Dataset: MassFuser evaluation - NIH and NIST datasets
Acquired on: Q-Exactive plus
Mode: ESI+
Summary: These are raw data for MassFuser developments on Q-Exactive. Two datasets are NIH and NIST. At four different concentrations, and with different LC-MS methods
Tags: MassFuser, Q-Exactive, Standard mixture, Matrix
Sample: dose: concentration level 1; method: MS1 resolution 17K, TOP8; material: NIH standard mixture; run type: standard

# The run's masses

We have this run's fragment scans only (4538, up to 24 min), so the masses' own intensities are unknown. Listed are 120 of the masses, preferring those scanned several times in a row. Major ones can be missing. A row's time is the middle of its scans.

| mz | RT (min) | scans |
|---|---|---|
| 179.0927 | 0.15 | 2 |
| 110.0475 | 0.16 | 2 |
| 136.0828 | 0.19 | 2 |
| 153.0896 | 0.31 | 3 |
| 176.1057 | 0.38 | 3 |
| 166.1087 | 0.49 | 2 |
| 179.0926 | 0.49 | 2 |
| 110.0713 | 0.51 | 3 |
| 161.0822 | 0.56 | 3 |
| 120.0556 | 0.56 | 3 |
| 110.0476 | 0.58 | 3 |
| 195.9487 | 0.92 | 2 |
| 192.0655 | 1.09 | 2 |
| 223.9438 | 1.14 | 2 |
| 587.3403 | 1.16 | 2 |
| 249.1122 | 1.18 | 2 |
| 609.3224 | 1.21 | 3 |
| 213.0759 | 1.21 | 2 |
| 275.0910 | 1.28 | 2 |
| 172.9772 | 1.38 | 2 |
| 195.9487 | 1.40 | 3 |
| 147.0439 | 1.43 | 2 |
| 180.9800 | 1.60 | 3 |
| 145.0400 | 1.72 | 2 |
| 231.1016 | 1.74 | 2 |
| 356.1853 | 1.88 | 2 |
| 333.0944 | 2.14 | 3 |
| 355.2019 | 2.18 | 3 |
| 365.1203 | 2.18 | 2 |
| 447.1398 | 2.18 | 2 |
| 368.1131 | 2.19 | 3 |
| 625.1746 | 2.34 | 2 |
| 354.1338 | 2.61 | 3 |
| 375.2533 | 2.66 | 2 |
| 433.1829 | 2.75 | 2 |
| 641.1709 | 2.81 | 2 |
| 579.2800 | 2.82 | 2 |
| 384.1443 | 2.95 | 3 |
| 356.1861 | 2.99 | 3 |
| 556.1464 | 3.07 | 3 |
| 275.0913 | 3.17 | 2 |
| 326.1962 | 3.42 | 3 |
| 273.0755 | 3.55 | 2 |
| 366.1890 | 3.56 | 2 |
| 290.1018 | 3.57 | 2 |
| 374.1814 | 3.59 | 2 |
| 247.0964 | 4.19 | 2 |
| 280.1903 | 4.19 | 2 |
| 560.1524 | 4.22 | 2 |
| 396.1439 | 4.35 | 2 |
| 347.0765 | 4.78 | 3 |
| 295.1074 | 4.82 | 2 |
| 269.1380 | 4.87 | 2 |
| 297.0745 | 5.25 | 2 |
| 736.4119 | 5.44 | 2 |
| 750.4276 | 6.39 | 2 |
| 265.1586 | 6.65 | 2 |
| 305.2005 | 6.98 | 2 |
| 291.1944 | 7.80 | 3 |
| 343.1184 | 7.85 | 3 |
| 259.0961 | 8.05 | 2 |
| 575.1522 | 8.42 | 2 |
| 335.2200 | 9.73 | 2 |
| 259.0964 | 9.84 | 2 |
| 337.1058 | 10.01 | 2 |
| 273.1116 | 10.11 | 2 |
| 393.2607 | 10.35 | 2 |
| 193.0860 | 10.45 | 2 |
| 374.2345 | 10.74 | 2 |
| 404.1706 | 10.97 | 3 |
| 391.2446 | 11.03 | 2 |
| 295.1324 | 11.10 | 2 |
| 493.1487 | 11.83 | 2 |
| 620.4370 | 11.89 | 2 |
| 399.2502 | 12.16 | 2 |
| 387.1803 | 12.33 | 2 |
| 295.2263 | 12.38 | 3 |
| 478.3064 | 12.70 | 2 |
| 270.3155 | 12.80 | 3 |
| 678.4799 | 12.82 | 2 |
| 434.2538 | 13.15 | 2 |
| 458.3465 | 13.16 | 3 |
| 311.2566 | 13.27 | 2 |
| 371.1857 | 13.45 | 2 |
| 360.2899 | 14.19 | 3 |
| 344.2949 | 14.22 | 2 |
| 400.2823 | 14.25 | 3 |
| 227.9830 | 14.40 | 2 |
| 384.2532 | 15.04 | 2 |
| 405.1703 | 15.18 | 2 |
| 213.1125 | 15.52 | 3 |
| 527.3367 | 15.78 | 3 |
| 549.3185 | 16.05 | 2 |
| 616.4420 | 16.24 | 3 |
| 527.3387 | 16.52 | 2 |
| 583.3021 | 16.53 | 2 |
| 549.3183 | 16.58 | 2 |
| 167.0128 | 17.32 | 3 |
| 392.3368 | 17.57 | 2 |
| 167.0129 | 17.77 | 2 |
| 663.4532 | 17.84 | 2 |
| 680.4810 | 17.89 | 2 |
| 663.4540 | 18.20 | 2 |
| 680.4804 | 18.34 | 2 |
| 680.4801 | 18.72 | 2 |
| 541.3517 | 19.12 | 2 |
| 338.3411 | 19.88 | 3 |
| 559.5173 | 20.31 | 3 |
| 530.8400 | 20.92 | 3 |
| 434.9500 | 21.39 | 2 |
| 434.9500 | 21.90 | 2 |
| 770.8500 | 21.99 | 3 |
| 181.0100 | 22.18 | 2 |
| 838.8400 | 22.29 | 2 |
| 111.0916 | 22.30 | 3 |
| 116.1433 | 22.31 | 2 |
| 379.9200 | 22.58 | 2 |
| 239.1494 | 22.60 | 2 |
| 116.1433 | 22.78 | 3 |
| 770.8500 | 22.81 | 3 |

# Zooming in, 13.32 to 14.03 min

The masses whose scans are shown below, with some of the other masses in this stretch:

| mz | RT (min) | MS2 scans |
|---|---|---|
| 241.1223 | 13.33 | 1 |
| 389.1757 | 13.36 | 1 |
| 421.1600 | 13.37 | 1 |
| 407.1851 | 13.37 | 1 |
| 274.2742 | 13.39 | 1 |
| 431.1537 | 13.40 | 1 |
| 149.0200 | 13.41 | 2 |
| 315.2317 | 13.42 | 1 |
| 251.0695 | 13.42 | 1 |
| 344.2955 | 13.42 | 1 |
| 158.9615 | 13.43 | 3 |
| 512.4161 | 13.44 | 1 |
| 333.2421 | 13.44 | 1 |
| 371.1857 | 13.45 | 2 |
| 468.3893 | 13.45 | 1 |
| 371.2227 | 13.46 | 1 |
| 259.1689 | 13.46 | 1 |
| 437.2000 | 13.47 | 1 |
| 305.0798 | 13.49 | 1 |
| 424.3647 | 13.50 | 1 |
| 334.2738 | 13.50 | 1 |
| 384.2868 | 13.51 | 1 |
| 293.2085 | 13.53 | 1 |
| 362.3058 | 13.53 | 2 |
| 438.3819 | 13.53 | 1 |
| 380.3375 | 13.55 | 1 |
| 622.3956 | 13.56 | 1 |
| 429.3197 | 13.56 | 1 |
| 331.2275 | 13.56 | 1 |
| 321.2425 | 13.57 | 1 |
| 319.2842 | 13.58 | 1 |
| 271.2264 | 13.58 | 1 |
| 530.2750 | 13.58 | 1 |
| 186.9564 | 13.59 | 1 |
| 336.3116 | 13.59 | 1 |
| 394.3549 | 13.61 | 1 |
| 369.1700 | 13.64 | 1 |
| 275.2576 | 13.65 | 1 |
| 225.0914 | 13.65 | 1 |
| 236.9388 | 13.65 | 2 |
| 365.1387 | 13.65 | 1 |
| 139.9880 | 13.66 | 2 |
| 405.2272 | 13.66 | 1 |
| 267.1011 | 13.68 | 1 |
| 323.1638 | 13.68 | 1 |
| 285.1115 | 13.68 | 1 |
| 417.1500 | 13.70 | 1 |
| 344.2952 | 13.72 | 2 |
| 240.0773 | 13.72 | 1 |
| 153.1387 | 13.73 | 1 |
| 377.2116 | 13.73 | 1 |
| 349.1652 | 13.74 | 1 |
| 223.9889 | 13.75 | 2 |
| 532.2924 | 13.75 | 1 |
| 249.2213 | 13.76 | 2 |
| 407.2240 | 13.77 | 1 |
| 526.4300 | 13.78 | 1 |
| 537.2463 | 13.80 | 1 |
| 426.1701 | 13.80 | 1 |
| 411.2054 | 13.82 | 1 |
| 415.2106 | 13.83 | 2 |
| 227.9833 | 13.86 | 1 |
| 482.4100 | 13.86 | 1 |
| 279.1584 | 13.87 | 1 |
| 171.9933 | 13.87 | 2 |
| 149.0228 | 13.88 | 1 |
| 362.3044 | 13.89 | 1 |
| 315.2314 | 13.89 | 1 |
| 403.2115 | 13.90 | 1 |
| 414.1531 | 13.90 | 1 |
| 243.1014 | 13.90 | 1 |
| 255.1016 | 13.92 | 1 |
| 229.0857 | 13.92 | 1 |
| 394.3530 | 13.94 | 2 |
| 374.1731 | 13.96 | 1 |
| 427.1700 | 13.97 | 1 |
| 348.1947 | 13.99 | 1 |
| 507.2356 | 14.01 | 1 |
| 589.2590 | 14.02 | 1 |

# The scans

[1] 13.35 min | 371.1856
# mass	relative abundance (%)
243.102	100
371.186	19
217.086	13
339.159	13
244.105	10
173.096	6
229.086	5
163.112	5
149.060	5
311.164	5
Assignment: Neutral losses: CH4O to 339.159. Assigned product ions: 339.159 C21H23O4+, 243.102 C15H15O3+, 217.086 C13H13O3+, 173.096 C12H13O+. C22H27O5+; most likely C22H26O5 as [M+H]+. No structure assigned. Estimated probability 0.82.

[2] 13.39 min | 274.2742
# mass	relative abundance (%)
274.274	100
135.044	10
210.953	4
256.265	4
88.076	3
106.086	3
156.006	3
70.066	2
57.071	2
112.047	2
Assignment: Neutral losses: H2O to 256.265. Assigned ions: 256.265 C16H34NO+, 57.071 C4H9+. The ion is C16H36NO2+.

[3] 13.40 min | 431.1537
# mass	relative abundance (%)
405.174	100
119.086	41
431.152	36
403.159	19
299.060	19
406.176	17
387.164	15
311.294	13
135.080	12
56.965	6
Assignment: Neutral losses: CO to 403.159, CO2 to 387.164. Fragments with one fitting formula: 135.080 C9H11O+, 119.086 C9H11+. No confident formula. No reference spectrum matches.

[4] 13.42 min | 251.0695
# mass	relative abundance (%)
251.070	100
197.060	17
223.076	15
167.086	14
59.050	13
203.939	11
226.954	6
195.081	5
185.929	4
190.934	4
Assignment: Neutral losses: CO to 223.076. Fragment formulas: 223.076 C15H11O2+, 197.060 C13H9O2+. Tentative composition C16H11O3+.

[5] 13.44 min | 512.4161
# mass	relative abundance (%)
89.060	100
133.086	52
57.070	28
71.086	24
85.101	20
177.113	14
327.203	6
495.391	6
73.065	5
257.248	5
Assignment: [M+NH4]+ of C26H54O8; a weak lead is Dodecylheptaglycol, CCCCCCCCCCCCOCCOCCOCCOCCOCCOCCOCCO or something close to it. Estimated probability 0.54. Likely class: Organooxygen compounds.

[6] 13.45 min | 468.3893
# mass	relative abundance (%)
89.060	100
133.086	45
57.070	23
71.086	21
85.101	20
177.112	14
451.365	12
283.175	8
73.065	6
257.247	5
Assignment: Fragments: 71.086 C5H11+, 57.070 C4H9+. [M+NH4]+ of C24H50O7; a weak lead is Hexaethylene glycol monododecyl ether, CCCCCCCCCCCCOCCOCCOCCOCCOCCOCCO or something close to it. Estimated probability 0.57.

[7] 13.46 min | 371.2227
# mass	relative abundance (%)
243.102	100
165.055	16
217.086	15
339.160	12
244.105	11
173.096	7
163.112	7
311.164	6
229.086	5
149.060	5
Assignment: Tentative composition C23H31O4+. Estimated probability 0.67.

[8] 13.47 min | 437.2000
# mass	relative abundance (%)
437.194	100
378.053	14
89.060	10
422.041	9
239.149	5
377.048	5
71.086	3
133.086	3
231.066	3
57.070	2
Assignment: Fragments with one fitting formula: 133.086 C6H13O3+, 89.060 C4H9O2+, 71.086 C5H11+, 57.070 C4H9+. No confident formula. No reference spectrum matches.

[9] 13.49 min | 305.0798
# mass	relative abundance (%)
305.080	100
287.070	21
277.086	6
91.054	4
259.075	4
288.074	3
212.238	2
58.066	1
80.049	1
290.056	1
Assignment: Neutral losses: H2O to 287.070, CO to 277.086, CH2O2 to 259.075. C19H13O4+; most likely C19H12O4 as [M+H]+. No structure assigned. Estimated probability 0.83.

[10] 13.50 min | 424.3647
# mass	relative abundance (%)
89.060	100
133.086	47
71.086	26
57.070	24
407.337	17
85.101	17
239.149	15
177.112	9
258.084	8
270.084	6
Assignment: Neutral losses: NH3 to 407.337. Assigned ions: 71.086 C5H11+, 57.070 C4H9+. [M+NH4]+ of C22H46O6; a weak lead is Laureth-5, CCCCCCCCCCCCOCCOCCOCCOCCOCCO or something close to it. Estimated probability 0.68. Likely class: Organooxygen compounds.

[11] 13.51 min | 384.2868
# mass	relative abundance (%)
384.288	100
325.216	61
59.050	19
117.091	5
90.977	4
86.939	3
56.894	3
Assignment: The ion is C23H39NNaO2+. This ion alone may not settle the call.

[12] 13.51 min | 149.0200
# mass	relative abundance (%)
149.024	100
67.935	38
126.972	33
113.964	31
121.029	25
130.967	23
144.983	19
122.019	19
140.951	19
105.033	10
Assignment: Likely inorganic or metal-containing ion. Estimated probability 0.80.

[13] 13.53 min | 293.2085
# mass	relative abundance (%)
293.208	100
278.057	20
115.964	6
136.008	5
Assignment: The ion is C16H30NaO3+. This ion alone may not settle the call.

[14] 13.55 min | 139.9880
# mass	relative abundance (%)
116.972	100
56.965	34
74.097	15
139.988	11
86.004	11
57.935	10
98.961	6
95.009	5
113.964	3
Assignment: Likely inorganic or metal-containing ion. Estimated probability 0.80.

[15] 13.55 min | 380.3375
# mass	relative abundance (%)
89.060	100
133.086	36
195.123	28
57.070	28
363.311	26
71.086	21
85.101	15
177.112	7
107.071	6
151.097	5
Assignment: Neutral losses: NH3 to 363.311. Fragments: 363.311 C20H43O5+, 195.123 C8H19O5+, 71.086 C5H11+, 57.070 C4H9+. [M+NH4]+ of C20H42O5; probably 3,6,9,12-Tetraoxatetracosan-1-ol, CCCCCCCCCCCCOCCOCCOCCOCCO or a near isomer. Estimated probability 0.80.

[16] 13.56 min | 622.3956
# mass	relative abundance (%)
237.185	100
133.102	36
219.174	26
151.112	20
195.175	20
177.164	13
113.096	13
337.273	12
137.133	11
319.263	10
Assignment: Ranked ion formulas (unconfirmed): C34H56NO9+, score 0.64. Top candidate: [M+NH4]+ of C34H52O9. Under C34H56NO9+: assigned product ions: 237.185 C15H25O2+, 219.174 C15H23O+, 195.175 C13H23O+, 177.164 C13H21+, 151.112 C10H15O+, 133.102 C10H13+. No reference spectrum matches.

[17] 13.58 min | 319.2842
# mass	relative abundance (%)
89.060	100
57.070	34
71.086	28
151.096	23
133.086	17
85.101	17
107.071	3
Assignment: C18H38O4, seen as [M+H]+. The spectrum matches Triethylene Glycol Monododecyl Ether, CCCCCCCCCCCCOCCOCCOCCO (MSI level 2). Chain, branch and double-bond positions are not determined.

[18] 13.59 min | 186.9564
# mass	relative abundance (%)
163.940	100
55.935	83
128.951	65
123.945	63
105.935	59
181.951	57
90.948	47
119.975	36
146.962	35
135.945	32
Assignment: Likely inorganic or metal-containing ion. Estimated probability 0.80.

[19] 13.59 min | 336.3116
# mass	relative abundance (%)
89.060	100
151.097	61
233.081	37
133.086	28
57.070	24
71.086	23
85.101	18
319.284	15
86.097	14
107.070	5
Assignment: Elutes with scan 17, and the two masses fit one molecule, C18H38O4, as [M+H]+ there and [M+NH4]+ here. Neutral losses: NH3 to 319.284. Fragments: 151.097 C6H15O4+, 85.101 C6H13+, 71.086 C5H11+, 57.070 C4H9+. [M+NH4]+ of C18H38O4; probably Triethylene Glycol Monododecyl Ether, CCCCCCCCCCCCOCCOCCOCCO or a near isomer. Estimated probability 0.77.

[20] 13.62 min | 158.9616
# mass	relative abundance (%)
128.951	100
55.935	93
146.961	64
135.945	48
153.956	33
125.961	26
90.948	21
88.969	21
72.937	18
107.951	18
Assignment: Likely salt cluster ion. Estimated probability 0.80.

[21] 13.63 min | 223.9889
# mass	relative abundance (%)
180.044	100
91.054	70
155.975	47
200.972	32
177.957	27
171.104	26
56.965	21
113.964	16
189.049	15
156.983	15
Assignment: Likely inorganic or metal-containing ion. A better scan would help confirm this. Estimated probability 0.78.

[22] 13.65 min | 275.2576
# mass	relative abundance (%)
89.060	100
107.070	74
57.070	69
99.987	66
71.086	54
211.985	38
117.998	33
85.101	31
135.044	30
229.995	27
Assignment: [M+H]+ of C16H34O3; a weak lead is 2-(2-dodecoxyethoxy)ethanol, CCCCCCCCCCCCOCCOCCO or something close to it. Estimated probability 0.66. Likely class: Organooxygen compounds.

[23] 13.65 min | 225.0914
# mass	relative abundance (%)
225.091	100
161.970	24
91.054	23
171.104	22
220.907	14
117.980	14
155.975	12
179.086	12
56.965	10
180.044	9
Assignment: Neutral losses: CH2O2 to 179.086. Fragments with one fitting formula: 91.054 C7H7+. No confident formula. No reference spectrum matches.

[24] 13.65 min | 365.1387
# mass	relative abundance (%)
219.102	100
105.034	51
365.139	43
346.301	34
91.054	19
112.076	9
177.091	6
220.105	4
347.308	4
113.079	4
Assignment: Tentative composition C22H21O5+. Estimated probability 0.70.

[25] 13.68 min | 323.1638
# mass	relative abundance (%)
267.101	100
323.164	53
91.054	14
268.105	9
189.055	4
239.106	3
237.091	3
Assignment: Neutral losses: C4H8 to 267.101. [M+H-H2O]+ of C21H24O4; probably COc1cc(CCc2ccccc2)c(C(=O)O)c(O)c1CC=C(C)C or a near isomer. Estimated probability 0.74.
Candidates for C21H24O4 [M+H-H2O]+, with the chance of each: COc1cc(CCc2ccccc2)c(C(=O)O)c(O)c1CC=C(C)C (0.24); COc1c(CC=C(C)C)c(O)cc(CCc2ccccc2)c1C(=O)O (0.04); something else (0.72)

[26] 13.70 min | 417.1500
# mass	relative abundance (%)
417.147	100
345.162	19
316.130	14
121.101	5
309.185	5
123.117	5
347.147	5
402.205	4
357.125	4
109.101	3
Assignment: Fragments with one fitting formula: 123.117 C9H15+, 121.101 C9H13+, 109.101 C8H13+. No confident formula. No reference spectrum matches.

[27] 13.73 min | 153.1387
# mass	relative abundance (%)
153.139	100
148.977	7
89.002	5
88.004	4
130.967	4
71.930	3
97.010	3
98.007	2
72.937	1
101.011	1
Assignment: Tentative composition C9H17N2+. This ion alone may not settle the call.

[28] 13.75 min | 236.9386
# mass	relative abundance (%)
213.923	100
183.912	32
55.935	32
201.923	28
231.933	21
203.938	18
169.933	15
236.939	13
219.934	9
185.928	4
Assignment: Likely inorganic or metal-containing ion. Estimated probability 0.80.

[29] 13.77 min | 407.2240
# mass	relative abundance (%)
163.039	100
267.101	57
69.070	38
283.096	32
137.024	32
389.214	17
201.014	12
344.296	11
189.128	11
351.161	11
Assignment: Neutral losses: H2O to 389.214, C4H8 to 351.161. Fragments with one fitting formula: 69.070 C5H9+. No confident formula. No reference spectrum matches.

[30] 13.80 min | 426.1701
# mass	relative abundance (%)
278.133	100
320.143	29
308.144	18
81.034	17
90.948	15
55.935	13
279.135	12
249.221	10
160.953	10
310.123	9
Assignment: Probably not a sample metabolite as such: iron adduct ion, FeC17H37NO5Cl+. Estimated probability 0.62.

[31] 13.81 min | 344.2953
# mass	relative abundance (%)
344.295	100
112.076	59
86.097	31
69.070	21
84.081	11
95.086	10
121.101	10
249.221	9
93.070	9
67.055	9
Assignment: Probably FA 18:4 amide of piperidine, C23H37NO, as [M+H]+. Estimated probability 0.76.

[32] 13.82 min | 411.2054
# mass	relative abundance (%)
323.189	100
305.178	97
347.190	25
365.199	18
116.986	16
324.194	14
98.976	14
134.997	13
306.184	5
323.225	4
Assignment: Neutral losses: CH2O2 to 365.199, CH2O2 + H2O to 347.190. No confident formula. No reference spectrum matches.

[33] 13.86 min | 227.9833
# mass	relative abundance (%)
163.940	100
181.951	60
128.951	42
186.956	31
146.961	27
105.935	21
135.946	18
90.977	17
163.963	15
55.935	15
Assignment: Likely inorganic or metal-containing ion. Estimated probability 0.80.

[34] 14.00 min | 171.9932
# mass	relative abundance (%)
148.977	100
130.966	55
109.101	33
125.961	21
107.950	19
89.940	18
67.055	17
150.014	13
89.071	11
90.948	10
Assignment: Likely inorganic or metal-containing ion. Estimated probability 0.80.

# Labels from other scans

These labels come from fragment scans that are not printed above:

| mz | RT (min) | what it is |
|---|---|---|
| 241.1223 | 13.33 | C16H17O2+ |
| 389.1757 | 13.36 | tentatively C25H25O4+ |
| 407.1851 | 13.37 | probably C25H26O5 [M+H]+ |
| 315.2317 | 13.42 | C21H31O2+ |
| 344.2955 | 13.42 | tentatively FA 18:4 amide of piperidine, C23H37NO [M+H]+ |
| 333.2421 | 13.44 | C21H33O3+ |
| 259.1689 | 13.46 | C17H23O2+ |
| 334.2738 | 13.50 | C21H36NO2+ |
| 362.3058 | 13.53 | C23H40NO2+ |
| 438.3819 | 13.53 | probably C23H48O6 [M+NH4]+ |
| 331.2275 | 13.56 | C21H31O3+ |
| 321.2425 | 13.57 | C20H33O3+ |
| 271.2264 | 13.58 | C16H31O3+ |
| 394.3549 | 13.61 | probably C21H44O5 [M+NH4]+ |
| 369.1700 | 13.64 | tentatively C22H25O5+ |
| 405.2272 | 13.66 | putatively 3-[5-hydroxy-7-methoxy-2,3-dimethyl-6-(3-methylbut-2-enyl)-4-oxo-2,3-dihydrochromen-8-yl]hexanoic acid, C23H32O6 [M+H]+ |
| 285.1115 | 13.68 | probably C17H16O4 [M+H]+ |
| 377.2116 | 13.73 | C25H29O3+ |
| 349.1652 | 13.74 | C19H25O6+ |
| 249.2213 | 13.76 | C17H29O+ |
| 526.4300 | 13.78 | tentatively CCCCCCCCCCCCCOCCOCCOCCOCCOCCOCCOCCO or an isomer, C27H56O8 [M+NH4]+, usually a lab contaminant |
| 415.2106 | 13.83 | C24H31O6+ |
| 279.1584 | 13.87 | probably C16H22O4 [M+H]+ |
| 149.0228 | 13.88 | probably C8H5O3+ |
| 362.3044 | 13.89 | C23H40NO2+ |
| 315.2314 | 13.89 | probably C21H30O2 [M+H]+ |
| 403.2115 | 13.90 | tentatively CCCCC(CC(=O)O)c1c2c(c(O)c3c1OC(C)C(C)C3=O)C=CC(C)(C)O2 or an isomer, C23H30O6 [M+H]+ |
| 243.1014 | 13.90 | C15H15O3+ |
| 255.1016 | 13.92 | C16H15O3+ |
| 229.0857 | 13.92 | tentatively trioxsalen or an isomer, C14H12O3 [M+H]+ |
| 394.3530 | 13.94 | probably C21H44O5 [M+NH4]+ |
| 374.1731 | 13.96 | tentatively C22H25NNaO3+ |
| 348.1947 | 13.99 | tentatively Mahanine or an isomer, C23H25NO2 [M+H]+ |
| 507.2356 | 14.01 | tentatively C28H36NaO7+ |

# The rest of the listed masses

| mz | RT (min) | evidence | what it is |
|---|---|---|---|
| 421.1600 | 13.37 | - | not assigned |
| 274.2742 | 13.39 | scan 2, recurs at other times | probably C16H36NO2+ (perhaps background, or a peak's tail) |
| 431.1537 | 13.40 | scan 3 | not assigned |
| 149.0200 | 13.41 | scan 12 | probably an inorganic or metal-containing ion |
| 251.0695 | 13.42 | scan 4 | tentatively C16H11O3+ |
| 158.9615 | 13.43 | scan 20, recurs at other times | probably a salt cluster ion (perhaps background, or a peak's tail) |
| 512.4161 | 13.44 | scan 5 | tentatively Dodecylheptaglycol or an isomer, C26H54O8 [M+NH4]+, usually a lab contaminant |
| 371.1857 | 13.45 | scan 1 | probably C22H26O5 [M+H]+ |
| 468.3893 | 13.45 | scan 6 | tentatively Hexaethylene glycol monododecyl ether or an isomer, C24H50O7 [M+NH4]+, usually a lab contaminant |
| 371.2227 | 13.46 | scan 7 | tentatively C23H31O4+ |
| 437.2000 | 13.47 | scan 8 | not assigned |
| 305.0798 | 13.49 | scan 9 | probably C19H12O4 [M+H]+ |
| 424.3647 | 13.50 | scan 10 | tentatively Laureth-5 or an isomer, C22H46O6 [M+NH4]+, usually a lab contaminant |
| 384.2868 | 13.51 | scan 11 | probably C23H39NNaO2+ |
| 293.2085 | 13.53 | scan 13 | probably C16H30NaO3+ |
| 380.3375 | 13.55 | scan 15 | likely 3,6,9,12-Tetraoxatetracosan-1-ol or an isomer, C20H42O5 [M+NH4]+, usually a lab contaminant |
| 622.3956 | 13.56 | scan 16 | not assigned |
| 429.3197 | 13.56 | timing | probably [M+Na]+ of the molecule that gives 424.3647 (tentatively Laureth-5 or an isomer), usually a lab contaminant |
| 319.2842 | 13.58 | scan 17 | putatively Triethylene Glycol Monododecyl Ether or an isomer, C18H38O4 [M+H]+, usually a lab contaminant |
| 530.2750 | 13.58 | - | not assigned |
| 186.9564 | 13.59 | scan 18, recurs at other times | probably an inorganic or metal-containing ion (perhaps background, or a peak's tail) |
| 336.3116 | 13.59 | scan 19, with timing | probably [M+NH4]+ of the molecule that gives 319.2842 (putatively Triethylene Glycol Monododecyl Ether or an isomer), usually a lab contaminant |
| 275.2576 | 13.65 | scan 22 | tentatively 2-(2-dodecoxyethoxy)ethanol or an isomer, C16H34O3 [M+H]+, usually a lab contaminant |
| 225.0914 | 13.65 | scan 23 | not assigned |
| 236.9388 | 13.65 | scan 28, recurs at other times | probably an inorganic or metal-containing ion (perhaps background, or a peak's tail) |
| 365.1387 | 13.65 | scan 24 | tentatively C22H21O5+ |
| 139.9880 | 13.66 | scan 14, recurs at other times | probably an inorganic or metal-containing ion (perhaps background, or a peak's tail) |
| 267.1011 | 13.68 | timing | probably [M+H-H2O]+ of the molecule that gives 285.1115 (C17H16O4) |
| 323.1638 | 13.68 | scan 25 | likely COc1cc(CCc2ccccc2)c(C(=O)O)c(O)c1CC=C(C)C or an isomer, C21H24O4 [M+H-H2O]+ |
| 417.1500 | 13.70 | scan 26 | not assigned |
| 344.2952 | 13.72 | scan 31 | likely FA 18:4 amide of piperidine, C23H37NO [M+H]+ |
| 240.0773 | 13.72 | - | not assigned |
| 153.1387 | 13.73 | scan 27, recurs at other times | tentatively C9H17N2+ (perhaps background, or a peak's tail) |
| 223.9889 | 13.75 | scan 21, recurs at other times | probably an inorganic or metal-containing ion (perhaps background, or a peak's tail) |
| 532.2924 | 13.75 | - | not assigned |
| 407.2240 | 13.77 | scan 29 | not assigned |
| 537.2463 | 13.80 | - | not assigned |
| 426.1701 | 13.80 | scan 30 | probably an iron adduct ion |
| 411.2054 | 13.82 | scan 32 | not assigned |
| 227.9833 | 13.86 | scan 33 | probably an inorganic or metal-containing ion |
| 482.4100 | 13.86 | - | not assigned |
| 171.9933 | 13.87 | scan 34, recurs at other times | probably an inorganic or metal-containing ion (perhaps background, or a peak's tail) |
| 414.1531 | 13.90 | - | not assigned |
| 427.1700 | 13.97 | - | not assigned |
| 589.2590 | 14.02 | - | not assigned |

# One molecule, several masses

- At 13.50 min, 2 masses probably come from one molecule, tentatively Laureth-5 or an isomer (C22H46O6), usually a lab contaminant: 424.3647 [M+NH4]+ and 429.3197 [M+Na]+.
- At 13.58 min, 2 masses probably come from one molecule, putatively Triethylene Glycol Monododecyl Ether or an isomer (C18H38O4), usually a lab contaminant: 319.2842 [M+H]+ and 336.3116 [M+NH4]+.
- At 13.68 min, 2 masses probably come from one molecule, C17H16O4: 285.1115 [M+H]+ and 267.1011 [M+H-H2O]+.